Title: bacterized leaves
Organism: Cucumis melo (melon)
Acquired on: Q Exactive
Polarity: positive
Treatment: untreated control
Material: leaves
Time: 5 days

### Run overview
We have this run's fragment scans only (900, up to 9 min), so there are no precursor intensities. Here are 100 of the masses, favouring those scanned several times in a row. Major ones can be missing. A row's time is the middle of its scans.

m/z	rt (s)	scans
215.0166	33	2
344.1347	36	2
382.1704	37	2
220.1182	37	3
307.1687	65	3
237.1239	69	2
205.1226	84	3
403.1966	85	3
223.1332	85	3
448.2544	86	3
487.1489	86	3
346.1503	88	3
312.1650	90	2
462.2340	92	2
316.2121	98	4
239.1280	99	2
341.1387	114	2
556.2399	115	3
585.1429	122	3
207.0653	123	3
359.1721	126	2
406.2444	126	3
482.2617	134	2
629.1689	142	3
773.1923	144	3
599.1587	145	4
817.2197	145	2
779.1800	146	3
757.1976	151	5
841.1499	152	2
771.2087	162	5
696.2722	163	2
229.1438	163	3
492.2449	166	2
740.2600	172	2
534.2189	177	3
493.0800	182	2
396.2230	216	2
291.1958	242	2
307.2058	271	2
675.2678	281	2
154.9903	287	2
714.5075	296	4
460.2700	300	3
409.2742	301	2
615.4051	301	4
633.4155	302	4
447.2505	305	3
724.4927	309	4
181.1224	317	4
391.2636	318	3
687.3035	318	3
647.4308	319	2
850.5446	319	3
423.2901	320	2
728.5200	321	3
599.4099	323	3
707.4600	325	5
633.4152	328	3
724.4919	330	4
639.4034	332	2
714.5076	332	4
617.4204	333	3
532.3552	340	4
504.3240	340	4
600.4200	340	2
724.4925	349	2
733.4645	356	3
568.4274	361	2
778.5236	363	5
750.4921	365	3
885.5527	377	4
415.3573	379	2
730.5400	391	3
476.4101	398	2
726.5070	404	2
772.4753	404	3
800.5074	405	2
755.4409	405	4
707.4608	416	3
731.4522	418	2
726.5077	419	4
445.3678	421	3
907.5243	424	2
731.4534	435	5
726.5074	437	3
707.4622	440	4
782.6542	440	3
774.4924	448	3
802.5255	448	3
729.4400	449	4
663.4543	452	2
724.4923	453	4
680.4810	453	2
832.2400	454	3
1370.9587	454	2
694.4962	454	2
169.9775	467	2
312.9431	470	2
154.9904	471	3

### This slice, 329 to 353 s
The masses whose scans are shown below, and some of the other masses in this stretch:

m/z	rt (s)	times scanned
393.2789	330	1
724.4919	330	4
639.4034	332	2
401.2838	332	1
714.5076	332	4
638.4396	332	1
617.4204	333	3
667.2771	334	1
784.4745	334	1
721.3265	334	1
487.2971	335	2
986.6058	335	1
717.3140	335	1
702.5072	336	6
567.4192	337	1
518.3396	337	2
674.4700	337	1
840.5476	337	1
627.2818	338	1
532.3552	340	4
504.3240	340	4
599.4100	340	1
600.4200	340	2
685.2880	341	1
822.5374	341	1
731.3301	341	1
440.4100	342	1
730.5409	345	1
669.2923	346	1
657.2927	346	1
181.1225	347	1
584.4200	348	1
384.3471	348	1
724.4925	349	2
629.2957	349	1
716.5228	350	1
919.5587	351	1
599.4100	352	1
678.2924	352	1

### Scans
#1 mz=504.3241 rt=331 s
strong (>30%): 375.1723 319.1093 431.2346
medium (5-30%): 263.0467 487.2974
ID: [M+NH4]+ of C29H43O4P; best candidate, uncertain: CC(C)(C)c1cc2c(c(C(C)(C)C)c1)OP(=O)(O)Oc1c(cc(C(C)(C)C)cc1C(C)(C)C)C2. Confidence 0.63.
Structure candidates for C29H43O4P [M+NH4]+, most likely first:
- CC(C)(C)c1cc2c(c(C(C)(C)C)c1)OP(=O)(O)Oc1c(cc(C(C)(C)C)cc1C(C)(C)C)C2 0.63
- none of these 0.37
Assigned peaks:
- 263.0467 C13H12O4P+
- 319.1093 C17H20O4P+
- 375.1723 C21H28O4P+
- 431.2346 C25H36O4P+
- 487.2974 C29H44O4P+

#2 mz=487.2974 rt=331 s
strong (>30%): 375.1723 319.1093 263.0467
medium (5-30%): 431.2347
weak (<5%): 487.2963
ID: [M+H]+ of C29H43O4P; best candidate, uncertain: CC(C)(C)c1cc2c(c(C(C)(C)C)c1)OP(=O)(O)Oc1c(cc(C(C)(C)C)cc1C(C)(C)C)C2. Confidence 0.54.
Structure candidates for C29H43O4P [M+H]+, most likely first:
- CC(C)(C)c1cc2c(c(C(C)(C)C)c1)OP(=O)(O)Oc1c(cc(C(C)(C)C)cc1C(C)(C)C)C2 0.54
- CC(C)(C)c1ccc2c(C(C)(C)C)c1Cc1c(C(C)(C)C)ccc(c1C(C)(C)C)OP(=O)(O)O2 0.04
- COP1(=O)Oc2c(cc(C(C)(C)C)cc2C(C)(C)C)-c2cc(C(C)(C)C)cc(C(C)(C)C)c2O1 0.04
- CC(C)(C)c1cc2c(c(C(C)(C)C)c1)Cc1c(cc(C(C)(C)C)cc1C(C)(C)C)OP(=O)(O)O2 0.04
- none of these 0.34
Assigned peaks:
- 263.0467 C13H12O4P+
- 319.1093 C17H20O4P+
- 375.1723 C21H28O4P+
- 431.2347 C25H36O4P+
- 487.2963 C29H44O4P+ precursor

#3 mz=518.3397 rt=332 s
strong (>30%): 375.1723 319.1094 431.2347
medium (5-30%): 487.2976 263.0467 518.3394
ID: Precursor loses CH5N to 487.2976. Formula candidates: C30H49NO4P+ 0.40.

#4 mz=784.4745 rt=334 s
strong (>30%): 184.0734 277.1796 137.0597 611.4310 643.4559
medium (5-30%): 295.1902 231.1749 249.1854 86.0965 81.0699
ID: Precursor loses C2H8NO4P to 643.4559. Small ions: 86.0965 C5H12N+, 81.0699 C6H9+.

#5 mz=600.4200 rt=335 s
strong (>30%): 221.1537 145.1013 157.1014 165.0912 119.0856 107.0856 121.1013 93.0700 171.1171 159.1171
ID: Small ions: 171.1171 C13H15+, 159.1171 C12H15+, 157.1014 C12H13+, 145.1013 C11H13+, 121.1013 C9H13+, 119.0856 C9H11+, 107.0856 C8H11+, 93.0700 C7H9+.

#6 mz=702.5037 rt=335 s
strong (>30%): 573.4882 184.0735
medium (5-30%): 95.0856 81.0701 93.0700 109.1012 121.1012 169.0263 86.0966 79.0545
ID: Small ions: 121.1012 C9H13+, 109.1012 C8H13+, 95.0856 C7H11+, 93.0700 C7H9+, 86.0966 C5H12N+, 81.0701 C6H9+, 79.0545 C6H7+.

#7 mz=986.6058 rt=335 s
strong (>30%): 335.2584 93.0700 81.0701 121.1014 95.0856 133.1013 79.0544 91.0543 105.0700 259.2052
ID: Small ions: 133.1013 C10H13+, 121.1014 C9H13+, 105.0700 C8H9+, 95.0856 C7H11+, 93.0700 C7H9+, 91.0543 C7H7+, 81.0701 C6H9+, 79.0544 C6H7+. Possible markers: 91.0543 (benzyl or tropylium).

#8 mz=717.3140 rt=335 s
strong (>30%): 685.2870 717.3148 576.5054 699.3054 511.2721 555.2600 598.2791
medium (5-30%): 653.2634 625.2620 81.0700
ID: Tentative composition C38H45N4O10+. Confidence 0.65.
Structure candidates for C38H44N4O10 [M+H]+, most likely first:
- COC(=O)CCc1c(CC(=O)OC)c2cc3nc(cc4nc(cc5[nH]c(cc1[nH]2)c(CCC(=O)OC)c5CC(=O)OC)C(C)(O)C4(C)O)C(C)=C3C 0.12
- COC(=O)CCc1c(CC(=O)OC)c2cc3nc(cc4[nH]c(cc5nc(cc1[nH]2)C(O)(CCC(=O)OC)C5(O)CC(=O)OC)c(C)c4C)C(C)=C3C 0.09
- none of these 0.79
Assigned peaks:
- 81.0700 C6H9+
- 555.2600 C32H35N4O5+
- 598.2791 C36H40NO7+
- 625.2620 C32H39N3O10+•
- 653.2634 C36H37N4O8+
- 685.2870 C37H41N4O9+
- 699.3054 C38H43N4O9+
- 717.3148 C38H45N4O10+ precursor

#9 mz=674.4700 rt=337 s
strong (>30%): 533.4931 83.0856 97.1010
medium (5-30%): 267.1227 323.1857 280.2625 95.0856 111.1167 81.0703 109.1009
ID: Small ions: 111.1167 C8H15+, 109.1009 C8H13+, 97.1010 C7H13+, 95.0856 C7H11+, 83.0856 C6H11+, 81.0703 C6H9+.

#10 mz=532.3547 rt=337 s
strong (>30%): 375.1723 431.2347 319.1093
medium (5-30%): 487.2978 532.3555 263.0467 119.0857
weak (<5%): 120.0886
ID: Precursor loses C2H7N to 487.2978. Small ions: 119.0857 C9H11+. Formula candidates: C31H51NO4P+ 0.27.

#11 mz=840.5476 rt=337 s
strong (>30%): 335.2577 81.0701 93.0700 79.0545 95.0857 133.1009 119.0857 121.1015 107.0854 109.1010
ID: Tentative composition C45H78NO13+. Another ion of the same compound would help confirm this. Confidence 0.67.
Assigned peaks:
- 79.0545 C6H7+
- 81.0701 C6H9+
- 93.0700 C7H9+
- 95.0857 C7H11+
- 107.0854 C8H11+
- 109.1010 C8H13+
- 119.0857 C9H11+
- 121.1015 C9H13+
- 133.1009 C10H13+
- 335.2577 C21H35O3+

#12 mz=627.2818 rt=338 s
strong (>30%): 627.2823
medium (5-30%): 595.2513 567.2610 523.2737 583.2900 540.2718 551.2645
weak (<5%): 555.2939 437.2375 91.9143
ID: Ion C35H39N4O7+, likely [M+H]+ of C35H38N4O7; structure open. Confidence 0.89. Class: Tetrapyrroles and derivatives.
Structure candidates for C35H38N4O7 [M+H]+, most likely first:
- CCC1c2cc3[nH]c4c(c3C)C(=O)C(O)(C(=O)OC)c4c3nc(cc4[nH]c(cc(n2)C1C)c(C(C)=O)c4C)C(C)C3CCC(=O)O 0.38
- none of these 0.62
Assigned peaks:
- 523.2737 C34H37NO4+•
- 551.2645 C33H35N4O4+
- 567.2610 C33H35N4O5+
- 583.2900 C34H39N4O5+
- 627.2823 C35H39N4O7+ precursor

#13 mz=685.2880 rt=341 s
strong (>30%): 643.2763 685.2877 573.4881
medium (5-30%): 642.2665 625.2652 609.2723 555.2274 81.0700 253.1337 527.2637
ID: Ion C37H41N4O9+, likely [M+H]+ of C37H40N4O9; structure open. This scan alone may not settle the call. Confidence 0.78.
Assigned peaks:
- 81.0700 C6H9+
- 253.1337 C16H17N2O+
- 555.2274 C36H31N2O4+
- 609.2723 C35H37N4O6+
- 625.2652 C35H37N4O7+
- 642.2665 C35H38N4O8+•
- 643.2763 C35H39N4O8+
- 685.2877 C37H41N4O9+ precursor

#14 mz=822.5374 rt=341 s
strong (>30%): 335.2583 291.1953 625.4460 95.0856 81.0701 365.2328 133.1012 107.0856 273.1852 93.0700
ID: Ion C45H76NO12+, likely [M+NH4]+ of C45H72O12; structure open. Confidence 0.75.
Assigned peaks:
- 81.0701 C6H9+
- 93.0700 C7H9+
- 95.0856 C7H11+
- 107.0856 C8H11+
- 133.1012 C10H13+
- 273.1852 C18H25O2+
- 291.1953 C18H27O3+
- 335.2583 C21H35O3+
- 365.2328 C21H33O5+
- 625.4460 C39H61O6+

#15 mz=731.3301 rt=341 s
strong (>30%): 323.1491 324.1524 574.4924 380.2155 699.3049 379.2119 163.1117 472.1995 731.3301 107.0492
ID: Precursor loses CH4O to 699.3049. Small ions: 163.1117 C11H15O+, 107.0492 C7H7O+.

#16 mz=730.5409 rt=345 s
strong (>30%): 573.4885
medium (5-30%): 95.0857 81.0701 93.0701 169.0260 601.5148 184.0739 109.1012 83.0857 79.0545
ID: Tentative composition C40H77NO8P+. Confidence 0.55.
Assigned peaks:
- 79.0545 C6H7+
- 81.0701 C6H9+
- 83.0857 C6H11+
- 93.0701 C7H9+
- 95.0857 C7H11+
- 109.1012 C8H13+
- 169.0260 C4H10O5P+
- 184.0739 C5H15NO4P+
- 573.4885 C37H65O4+

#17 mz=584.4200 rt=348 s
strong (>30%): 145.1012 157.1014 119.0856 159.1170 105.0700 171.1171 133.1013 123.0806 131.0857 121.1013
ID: Small ions: 171.1171 C13H15+, 159.1170 C12H15+, 157.1014 C12H13+, 145.1012 C11H13+, 133.1013 C10H13+, 131.0857 C10H11+, 123.0806 C8H11O+, 121.1013 C9H13+, 119.0856 C9H11+, 105.0700 C8H9+.

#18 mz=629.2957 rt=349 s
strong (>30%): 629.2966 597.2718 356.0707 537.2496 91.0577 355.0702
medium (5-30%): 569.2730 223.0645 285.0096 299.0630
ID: Ion C35H41N4O7+, likely [M+H]+ of C35H40N4O7; structure open. This scan alone may not settle the call. Confidence 0.73.
Structure candidates for C35H40N4O7 [M+H]+, most likely first:
- CCc1c(C)c2[nH]c1=Cc1[nH]c(c(C(=O)OC)c1C)C(C(=O)C(=O)OC)=C1NC(=Cc3[nH]c(c(C)c3C)C=2)C(C)C1CCC(=O)O (in silico) 0.09
- COC(=O)CCC1c2nc(cc3[nH]c(cc4nc(cc5[nH]c(c2C(=O)C(=O)OC)c(C(=O)OC)c5C)C(C)C4C)c(C)c3C)C1C 0.07
- CCC1c2cc3[nH]c(c(CC(=O)OC)c4nc(cc5[nH]c(cc(n2)C1C)c(C(C)=O)c5C)C(C)C4CCC(=O)O)c(C(=O)O)c3C 0.04
- none of these 0.80
Assigned peaks:
- 299.0630 C10H11N4O7+
- 355.0702 C21H11N2O4+
- 537.2496 C32H33N4O4+
- 597.2718 C34H37N4O6+
- 629.2966 C35H41N4O7+ precursor

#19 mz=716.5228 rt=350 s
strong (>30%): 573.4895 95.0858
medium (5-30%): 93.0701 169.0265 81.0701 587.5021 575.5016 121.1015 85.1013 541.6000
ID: Ion C39H75NO8P+, likely [M+NH4]+ of C39H71O8P; structure open. Confidence 0.95. Class: Glycerophospholipids.
Assigned peaks:
- 81.0701 C6H9+
- 85.1013 C6H13+
- 93.0701 C7H9+
- 95.0858 C7H11+
- 121.1015 C9H13+
- 169.0265 C4H10O5P+
- 573.4895 C37H65O4+
- 575.5016 C37H67O4+
- 587.5021 C38H67O4+

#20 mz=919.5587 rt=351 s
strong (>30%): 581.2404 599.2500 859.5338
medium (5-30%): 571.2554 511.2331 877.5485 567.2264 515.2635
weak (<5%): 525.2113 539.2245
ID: Tentative composition C55H75N4O8+. Confidence 0.63.
Assigned peaks:
- 571.2554 C32H35N4O6+
- 581.2404 C33H33N4O6+
- 599.2500 C33H35N4O7+
- 859.5338 C53H71N4O6+
- 877.5485 C53H73N4O7+

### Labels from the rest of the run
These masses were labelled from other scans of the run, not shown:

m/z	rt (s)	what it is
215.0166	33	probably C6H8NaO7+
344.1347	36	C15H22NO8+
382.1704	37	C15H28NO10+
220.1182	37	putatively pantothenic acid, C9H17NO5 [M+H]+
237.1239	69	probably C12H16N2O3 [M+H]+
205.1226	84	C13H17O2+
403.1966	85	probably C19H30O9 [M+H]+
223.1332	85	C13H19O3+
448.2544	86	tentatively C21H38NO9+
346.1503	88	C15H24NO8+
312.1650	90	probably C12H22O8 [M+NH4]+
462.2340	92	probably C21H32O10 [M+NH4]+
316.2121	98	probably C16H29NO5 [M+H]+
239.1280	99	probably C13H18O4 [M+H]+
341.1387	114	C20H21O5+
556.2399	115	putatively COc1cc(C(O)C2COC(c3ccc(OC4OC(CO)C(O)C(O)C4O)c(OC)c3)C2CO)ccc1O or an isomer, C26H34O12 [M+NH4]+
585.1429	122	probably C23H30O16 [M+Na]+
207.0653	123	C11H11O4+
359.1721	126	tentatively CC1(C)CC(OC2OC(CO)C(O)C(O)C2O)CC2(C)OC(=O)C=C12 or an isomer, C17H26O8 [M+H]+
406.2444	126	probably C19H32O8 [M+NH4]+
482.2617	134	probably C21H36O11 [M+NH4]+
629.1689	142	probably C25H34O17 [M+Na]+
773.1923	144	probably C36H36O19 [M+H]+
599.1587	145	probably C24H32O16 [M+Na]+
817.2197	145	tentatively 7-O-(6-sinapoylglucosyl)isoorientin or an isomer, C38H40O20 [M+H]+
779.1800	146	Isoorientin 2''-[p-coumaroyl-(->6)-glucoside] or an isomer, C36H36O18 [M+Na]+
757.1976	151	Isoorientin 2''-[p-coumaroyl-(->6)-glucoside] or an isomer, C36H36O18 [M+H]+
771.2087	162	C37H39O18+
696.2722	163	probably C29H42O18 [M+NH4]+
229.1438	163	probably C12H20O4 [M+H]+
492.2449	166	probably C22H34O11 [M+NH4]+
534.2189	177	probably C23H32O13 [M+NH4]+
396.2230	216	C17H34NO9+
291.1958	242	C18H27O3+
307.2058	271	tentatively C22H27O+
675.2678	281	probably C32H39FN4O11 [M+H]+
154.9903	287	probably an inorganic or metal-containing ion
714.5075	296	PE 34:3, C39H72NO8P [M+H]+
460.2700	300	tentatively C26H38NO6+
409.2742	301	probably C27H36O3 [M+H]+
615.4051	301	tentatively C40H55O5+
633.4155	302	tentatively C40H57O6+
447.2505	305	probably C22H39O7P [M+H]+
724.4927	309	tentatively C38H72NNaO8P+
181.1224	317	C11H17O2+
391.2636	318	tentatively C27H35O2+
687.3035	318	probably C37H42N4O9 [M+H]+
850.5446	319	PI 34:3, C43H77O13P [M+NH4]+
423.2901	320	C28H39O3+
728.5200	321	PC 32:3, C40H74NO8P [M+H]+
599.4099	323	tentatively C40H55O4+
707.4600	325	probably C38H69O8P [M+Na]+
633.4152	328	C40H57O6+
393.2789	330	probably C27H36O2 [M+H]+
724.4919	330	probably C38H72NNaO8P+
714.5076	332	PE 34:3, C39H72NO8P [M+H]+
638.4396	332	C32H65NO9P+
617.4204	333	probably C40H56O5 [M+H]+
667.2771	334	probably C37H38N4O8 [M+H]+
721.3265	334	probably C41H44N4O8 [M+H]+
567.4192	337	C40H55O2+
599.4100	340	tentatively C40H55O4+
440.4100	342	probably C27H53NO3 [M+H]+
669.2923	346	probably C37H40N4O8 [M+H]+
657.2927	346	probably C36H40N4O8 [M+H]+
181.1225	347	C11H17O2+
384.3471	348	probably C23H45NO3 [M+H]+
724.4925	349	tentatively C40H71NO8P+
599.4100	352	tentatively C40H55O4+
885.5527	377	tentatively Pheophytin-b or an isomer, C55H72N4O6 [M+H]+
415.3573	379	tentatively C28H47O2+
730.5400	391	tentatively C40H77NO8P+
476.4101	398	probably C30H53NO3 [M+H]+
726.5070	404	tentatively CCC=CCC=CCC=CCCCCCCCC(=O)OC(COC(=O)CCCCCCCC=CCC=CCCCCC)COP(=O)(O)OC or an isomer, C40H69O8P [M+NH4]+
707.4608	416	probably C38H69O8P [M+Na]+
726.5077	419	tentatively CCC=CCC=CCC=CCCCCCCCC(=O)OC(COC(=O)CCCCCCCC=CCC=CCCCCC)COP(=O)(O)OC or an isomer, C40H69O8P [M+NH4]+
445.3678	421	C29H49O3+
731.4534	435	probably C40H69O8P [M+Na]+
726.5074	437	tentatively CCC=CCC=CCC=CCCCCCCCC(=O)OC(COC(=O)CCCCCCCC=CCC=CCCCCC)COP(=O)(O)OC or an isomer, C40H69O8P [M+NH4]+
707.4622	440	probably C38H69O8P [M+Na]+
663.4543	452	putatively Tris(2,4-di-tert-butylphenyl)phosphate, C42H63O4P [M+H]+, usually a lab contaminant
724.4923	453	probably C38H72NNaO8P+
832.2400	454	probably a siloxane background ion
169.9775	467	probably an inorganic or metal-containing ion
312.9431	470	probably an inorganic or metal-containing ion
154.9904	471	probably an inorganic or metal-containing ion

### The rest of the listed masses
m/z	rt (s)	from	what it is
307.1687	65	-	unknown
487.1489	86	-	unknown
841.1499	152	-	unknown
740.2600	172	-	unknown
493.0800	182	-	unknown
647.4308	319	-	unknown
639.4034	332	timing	probably [M+Na]+ of the molecule that gives 617.4204 (C40H56O5)
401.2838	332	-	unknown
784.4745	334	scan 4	unknown
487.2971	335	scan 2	tentatively CC(C)(C)c1cc2c(c(C(C)(C)C)c1)OP(=O)(O)Oc1c(cc(C(C)(C)C)cc1C(C)(C)C)C2, C29H43O4P [M+H]+, usually a lab contaminant
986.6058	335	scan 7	unknown
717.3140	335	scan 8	tentatively C38H45N4O10+
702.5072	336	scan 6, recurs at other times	unknown (perhaps background, or a peak's tail)
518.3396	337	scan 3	unknown
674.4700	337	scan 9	unknown
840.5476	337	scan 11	tentatively C45H78NO13+
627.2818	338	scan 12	probably C35H38N4O7 [M+H]+
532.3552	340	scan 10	unknown
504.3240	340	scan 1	tentatively CC(C)(C)c1cc2c(c(C(C)(C)C)c1)OP(=O)(O)Oc1c(cc(C(C)(C)C)cc1C(C)(C)C)C2, C29H43O4P [M+NH4]+, usually a lab contaminant
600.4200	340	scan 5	unknown
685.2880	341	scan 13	probably C37H40N4O9 [M+H]+
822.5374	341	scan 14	probably C45H72O12 [M+NH4]+
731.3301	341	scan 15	unknown
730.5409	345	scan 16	tentatively C40H77NO8P+
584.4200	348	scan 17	unknown
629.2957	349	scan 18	probably C35H40N4O7 [M+H]+
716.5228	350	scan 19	probably C39H71O8P [M+NH4]+
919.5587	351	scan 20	tentatively C55H75N4O8+
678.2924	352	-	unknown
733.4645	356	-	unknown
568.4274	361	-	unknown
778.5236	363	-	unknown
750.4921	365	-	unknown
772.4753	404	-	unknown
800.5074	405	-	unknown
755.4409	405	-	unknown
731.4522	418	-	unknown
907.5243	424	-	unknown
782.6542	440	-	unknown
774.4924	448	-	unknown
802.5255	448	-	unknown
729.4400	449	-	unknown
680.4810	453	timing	probably [M+NH4]+ of the molecule that gives 663.4543 (putatively Tris(2,4-di-tert-butylphenyl)phosphate), usually a lab contaminant
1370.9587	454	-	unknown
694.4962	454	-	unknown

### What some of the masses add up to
- At 333 s, 2 masses probably come from one molecule, C40H56O5: 617.4204 [M+H]+ and 639.4034 [M+Na]+.
- At 452 s, 2 masses probably come from one molecule, putatively Tris(2,4-di-tert-butylphenyl)phosphate (C42H63O4P), usually a lab contaminant: 663.4543 [M+H]+ and 680.4810 [M+NH4]+.